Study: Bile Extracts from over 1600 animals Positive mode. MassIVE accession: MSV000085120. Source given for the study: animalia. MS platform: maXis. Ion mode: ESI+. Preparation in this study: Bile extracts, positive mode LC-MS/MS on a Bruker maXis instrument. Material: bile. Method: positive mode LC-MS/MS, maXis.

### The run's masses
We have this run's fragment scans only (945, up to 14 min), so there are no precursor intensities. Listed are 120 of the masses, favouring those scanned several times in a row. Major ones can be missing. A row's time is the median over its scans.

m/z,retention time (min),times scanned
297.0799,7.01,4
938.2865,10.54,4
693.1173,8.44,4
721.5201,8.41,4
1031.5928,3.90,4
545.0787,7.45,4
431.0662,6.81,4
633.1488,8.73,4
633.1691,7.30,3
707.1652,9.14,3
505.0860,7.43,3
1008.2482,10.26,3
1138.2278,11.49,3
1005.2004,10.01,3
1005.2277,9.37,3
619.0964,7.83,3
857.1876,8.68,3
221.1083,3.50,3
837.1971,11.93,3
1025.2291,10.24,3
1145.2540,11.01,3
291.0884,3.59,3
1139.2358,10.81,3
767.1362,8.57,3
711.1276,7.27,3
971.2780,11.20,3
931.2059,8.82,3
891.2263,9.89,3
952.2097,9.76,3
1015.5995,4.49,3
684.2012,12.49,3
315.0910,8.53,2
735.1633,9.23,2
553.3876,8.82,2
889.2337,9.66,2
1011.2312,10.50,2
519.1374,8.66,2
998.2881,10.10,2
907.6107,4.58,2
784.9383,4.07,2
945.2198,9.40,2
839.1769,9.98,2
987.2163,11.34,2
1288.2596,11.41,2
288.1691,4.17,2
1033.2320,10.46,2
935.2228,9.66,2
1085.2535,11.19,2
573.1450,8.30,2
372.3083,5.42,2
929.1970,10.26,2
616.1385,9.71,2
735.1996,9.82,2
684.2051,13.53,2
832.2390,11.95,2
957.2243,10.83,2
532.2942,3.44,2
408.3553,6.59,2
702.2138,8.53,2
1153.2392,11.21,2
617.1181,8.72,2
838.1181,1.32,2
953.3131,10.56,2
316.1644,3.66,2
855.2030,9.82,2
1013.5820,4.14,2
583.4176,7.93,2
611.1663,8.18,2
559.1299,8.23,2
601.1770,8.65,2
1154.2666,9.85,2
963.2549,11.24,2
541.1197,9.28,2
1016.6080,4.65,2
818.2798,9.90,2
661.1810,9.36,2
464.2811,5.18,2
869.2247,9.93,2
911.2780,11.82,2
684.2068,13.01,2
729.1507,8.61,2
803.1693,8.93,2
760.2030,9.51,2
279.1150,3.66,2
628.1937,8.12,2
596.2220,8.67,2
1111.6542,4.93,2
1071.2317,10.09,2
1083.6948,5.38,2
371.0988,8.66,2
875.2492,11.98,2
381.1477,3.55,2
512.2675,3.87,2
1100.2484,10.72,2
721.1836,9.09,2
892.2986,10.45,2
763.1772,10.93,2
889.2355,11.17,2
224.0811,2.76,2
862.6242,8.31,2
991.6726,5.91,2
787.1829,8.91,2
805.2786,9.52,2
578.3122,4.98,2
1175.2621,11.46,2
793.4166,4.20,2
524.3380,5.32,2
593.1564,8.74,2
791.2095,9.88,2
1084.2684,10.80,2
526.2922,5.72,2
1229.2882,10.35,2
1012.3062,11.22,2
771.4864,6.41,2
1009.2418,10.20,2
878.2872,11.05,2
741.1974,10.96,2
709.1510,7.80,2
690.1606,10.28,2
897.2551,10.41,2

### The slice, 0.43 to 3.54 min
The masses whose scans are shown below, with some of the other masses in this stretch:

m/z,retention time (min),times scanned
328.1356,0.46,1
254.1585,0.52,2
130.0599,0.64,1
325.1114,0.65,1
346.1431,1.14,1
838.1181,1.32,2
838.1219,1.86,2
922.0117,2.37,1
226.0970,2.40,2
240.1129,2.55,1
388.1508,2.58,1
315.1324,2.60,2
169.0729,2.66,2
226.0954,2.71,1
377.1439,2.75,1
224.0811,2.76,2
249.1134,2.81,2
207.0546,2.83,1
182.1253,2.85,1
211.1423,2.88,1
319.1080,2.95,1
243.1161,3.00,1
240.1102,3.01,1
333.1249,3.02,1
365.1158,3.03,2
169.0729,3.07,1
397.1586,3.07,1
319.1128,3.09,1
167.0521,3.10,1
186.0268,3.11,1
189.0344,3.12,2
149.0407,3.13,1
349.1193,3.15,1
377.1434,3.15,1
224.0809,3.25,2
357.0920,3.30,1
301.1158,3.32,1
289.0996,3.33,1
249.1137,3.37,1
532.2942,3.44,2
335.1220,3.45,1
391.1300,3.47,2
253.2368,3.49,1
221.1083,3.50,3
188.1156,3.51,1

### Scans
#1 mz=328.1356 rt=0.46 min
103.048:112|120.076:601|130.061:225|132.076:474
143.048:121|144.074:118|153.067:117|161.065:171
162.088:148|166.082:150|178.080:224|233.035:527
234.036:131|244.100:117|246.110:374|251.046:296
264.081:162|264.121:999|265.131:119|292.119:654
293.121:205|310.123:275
Best ion formula, uncertain: C15H22NO7+. A better scan would help confirm this.

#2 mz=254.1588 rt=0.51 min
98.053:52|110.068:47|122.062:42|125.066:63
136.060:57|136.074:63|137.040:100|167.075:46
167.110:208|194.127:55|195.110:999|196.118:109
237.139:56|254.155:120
Tentatively Verpacamide A, NC(N)=NCCCC1NC(=O)C2CCCN2C1=O or a related isomer (C11H19N5O2, [M+H]+). A better scan would help confirm this. (p = 0.57).
Fragment ions:
194.127 C10H16N3O+ loss of CH4N2O
196.118 C8H14N5O+ loss of C3H6O

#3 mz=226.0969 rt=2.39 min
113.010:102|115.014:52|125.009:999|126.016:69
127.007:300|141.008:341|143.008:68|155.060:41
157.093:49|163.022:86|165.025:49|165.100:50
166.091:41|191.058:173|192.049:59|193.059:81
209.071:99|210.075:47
Best ion formula, uncertain: C12H17ClNO+. A better scan would help confirm this. Much of the strong signal is not assigned to this ion.

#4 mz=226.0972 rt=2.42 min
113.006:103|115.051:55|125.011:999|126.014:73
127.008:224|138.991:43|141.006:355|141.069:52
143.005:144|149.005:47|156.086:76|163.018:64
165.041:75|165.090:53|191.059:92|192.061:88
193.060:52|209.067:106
Best ion formula, uncertain: C12H17ClNO+. A better scan would help confirm this. Much of the strong signal is not assigned to this ion.

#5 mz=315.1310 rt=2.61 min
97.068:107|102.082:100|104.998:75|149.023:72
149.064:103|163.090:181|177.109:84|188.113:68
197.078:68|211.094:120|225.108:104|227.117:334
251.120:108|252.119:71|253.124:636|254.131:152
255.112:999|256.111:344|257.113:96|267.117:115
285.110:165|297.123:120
Ion C17H19N2O4+, likely [M+H]+ of C17H18N2O4; structure open. A better scan would help confirm this. (p = 0.91).
Candidates for C17H18N2O4 [M+H]+, with the chance of each:
DMCM, CCc1c(C(=O)OC)ncc2[nH]c3cc(OC)c(OC)cc3c12, p=0.15
not listed, p=0.85
Fragment ions:
149.023 C8H5O3+
227.117 C14H15N2O+ loss of C3H4O3
251.120 C16H15N2O+ loss of CH2O2 + H2O
255.112 C15H15N2O2+ loss of C2H4O2
297.123 C17H17N2O3+ loss of H2O

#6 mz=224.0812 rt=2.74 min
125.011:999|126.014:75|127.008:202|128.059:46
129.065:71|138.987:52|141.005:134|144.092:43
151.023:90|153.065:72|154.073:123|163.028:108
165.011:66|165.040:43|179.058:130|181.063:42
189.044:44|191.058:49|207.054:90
Best ion formula, uncertain: C12H15ClNO+. A better scan would help confirm this. Much of the strong signal is not assigned to this ion.

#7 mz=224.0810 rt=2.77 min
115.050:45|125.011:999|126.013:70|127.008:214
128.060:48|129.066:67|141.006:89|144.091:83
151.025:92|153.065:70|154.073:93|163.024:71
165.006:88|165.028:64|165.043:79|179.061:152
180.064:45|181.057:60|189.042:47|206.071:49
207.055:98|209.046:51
Best ion formula, uncertain: C12H15ClNO+. A better scan would help confirm this. Much of the strong signal is not assigned to this ion.

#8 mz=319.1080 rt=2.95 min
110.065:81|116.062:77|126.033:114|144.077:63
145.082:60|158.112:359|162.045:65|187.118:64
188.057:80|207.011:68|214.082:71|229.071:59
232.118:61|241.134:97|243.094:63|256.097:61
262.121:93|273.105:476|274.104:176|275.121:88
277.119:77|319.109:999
Formula candidates: C16H19N2O3S+, score 0.24.

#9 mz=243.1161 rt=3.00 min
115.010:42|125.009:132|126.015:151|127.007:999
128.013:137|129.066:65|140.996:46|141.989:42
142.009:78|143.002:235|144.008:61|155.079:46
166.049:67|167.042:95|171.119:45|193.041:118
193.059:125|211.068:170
Formula candidates: C11H19N2O2S+, score 0.16.

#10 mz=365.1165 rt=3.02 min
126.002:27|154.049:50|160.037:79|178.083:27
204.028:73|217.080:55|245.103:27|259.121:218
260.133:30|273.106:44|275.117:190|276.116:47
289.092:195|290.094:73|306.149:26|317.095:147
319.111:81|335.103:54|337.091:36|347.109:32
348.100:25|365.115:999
Precursor loses CH2O2 to 319.111. Formula candidates: C17H21N2O5S+, score 0.51. The first would be C17H20N2O5S as [M+H]+. Under C17H21N2O5S+: fragment formulas: 335.103 C16H19N2O4S+, 319.111 C16H19N2O3S+, 317.095 C16H17N2O3S+, 273.106 C15H17N2OS+, 204.028 C10H6NO4+, 154.049 C7H8NO3+, 126.002 C5H4NOS+.

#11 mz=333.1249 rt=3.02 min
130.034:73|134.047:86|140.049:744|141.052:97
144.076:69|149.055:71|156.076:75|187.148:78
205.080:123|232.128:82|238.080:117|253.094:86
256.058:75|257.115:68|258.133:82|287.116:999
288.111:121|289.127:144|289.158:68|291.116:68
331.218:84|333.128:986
Best ion formula, uncertain: C17H21N2O3S+. A better scan would help confirm this.

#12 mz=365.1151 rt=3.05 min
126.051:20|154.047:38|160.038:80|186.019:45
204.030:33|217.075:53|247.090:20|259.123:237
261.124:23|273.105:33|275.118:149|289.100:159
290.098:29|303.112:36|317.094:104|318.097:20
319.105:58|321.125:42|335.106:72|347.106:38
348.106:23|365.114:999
Precursor loses H2O to 347.106, CH2O to 335.106, CO2 to 321.125.

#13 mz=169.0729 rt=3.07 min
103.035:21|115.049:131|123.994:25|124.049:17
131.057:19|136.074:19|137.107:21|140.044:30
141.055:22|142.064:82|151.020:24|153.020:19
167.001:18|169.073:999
Fragments with one fitting formula: 115.049 C4H7N2O2+.

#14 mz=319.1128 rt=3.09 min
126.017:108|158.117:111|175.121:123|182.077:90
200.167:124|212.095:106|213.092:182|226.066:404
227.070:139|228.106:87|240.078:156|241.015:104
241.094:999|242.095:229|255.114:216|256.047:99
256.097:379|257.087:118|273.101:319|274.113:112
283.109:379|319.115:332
Best ion formula, uncertain: C15H20NaO6+. This ion alone may not settle the call. Much of the strong signal is not assigned to this ion.

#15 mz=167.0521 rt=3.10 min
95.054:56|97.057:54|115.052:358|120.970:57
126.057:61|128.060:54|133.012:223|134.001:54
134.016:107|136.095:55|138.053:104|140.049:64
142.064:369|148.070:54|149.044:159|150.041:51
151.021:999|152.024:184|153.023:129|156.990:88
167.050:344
Best ion formula, uncertain: C4H8N4NaO2+. This ion alone may not settle the call. Much of the strong signal is not assigned to this ion.

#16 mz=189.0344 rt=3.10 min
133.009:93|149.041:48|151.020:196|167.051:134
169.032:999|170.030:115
Best ion formula, uncertain: C5H10NaO6+. This ion alone may not settle the call. Much of the strong signal is not assigned to this ion.

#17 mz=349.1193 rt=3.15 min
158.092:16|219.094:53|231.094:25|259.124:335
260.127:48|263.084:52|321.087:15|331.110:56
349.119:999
Precursor loses H2O to 331.110. Formula candidates: C17H21N2O4S+, score 0.65. The first would be C17H20N2O4S as [M+H]+. Under C17H21N2O4S+: peaks explained: 331.110 C17H19N2O3S+, 321.087 C15H17N2O4S+, 263.084 C13H15N2O2S+, 231.094 C13H15N2S+, 219.094 C12H15N2S+.

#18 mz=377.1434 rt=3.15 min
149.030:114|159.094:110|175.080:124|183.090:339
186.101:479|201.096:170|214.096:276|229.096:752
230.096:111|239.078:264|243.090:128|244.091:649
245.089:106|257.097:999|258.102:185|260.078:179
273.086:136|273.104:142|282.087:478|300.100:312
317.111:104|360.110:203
Best ion formula, uncertain: C17H21N4O6+. (p = 0.86). Class: Pteridines and derivatives. A better scan would help confirm this.
Fragment ions:
183.090 C12H11N2+
186.101 C11H12N3+
201.096 C7H13N4O3+
214.096 C12H12N3O+
229.096 C13H13N2O2+
239.078 C9H11N4O4+
244.091 C9H14N3O5+
273.086 C14H13N2O4+
282.087 C15H12N3O3+
300.100 C15H14N3O4+ loss of C2H7NO2
317.111 C16H17N2O5+ loss of CH4N2O

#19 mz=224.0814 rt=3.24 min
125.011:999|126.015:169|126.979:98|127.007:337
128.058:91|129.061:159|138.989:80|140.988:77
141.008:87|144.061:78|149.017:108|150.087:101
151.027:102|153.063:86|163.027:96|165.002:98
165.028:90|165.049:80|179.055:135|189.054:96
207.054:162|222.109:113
The ion is C12H15ClNO+. A better scan would help confirm this. Much of the strong signal is not assigned to this ion.

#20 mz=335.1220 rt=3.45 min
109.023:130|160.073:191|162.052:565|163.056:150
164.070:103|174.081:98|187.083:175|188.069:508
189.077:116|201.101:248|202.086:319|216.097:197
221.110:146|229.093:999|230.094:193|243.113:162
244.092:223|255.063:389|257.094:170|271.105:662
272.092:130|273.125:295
Precursor loses CH2O2 + H2O to 271.105. Formula candidates: C16H19N2O6+, score 0.50.

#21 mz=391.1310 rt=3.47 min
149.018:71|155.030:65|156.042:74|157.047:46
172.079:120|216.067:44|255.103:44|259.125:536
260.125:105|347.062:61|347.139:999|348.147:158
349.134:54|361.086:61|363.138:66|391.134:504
Precursor loses CO2 to 347.139. Formula candidates: C19H23N2O5S+, score 0.37.

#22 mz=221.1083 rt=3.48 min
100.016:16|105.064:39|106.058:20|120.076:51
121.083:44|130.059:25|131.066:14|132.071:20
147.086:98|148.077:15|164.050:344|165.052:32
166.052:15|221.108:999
Best ion formula, uncertain: C12H17N2S+.

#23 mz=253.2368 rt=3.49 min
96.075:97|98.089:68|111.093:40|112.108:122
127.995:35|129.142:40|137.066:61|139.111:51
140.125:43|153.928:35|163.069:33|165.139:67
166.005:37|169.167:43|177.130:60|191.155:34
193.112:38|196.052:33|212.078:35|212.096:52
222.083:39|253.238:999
Fragments with one fitting formula: 165.139 C10H17N2+.

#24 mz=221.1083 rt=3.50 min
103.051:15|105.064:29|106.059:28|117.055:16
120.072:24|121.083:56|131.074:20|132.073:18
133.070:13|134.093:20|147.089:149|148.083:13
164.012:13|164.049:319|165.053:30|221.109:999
Best ion formula, uncertain: C12H17N2S+.

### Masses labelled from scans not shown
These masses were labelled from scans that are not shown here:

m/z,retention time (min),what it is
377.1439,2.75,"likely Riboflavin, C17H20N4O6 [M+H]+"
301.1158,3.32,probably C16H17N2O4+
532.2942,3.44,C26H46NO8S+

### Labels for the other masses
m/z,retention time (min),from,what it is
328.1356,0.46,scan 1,tentatively C15H22NO7+
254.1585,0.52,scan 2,"tentatively Verpacamide A or an isomer, C11H19N5O2 [M+H]+"
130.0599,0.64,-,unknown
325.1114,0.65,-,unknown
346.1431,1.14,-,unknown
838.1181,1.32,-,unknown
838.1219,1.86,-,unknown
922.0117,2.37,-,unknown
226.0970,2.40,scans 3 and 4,tentatively C12H17ClNO+ (the spectrum may be mixed)
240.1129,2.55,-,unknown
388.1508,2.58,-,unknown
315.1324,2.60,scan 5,probably C17H18N2O4 [M+H]+
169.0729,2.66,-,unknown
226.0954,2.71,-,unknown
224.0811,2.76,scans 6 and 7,tentatively C12H15ClNO+ (the spectrum may be mixed)
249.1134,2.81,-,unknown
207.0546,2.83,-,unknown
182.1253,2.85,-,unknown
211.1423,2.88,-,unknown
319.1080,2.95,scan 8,unknown
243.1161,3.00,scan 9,unknown
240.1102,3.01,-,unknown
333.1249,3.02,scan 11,tentatively C17H21N2O3S+
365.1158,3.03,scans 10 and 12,unknown
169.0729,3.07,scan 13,unknown
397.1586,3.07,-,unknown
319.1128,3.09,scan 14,tentatively C15H20NaO6+ (the spectrum may be mixed)
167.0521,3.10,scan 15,tentatively C4H8N4NaO2+ (the spectrum may be mixed)
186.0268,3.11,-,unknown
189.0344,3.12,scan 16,tentatively C5H10NaO6+ (the spectrum may be mixed)
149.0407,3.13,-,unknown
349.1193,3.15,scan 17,unknown
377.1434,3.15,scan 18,tentatively C17H21N4O6+
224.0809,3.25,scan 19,probably C12H15ClNO+ (the spectrum may be mixed)
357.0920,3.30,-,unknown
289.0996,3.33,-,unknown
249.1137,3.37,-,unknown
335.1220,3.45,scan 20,unknown
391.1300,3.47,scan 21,unknown
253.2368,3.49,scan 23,unknown
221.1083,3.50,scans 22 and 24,tentatively C12H17N2S+
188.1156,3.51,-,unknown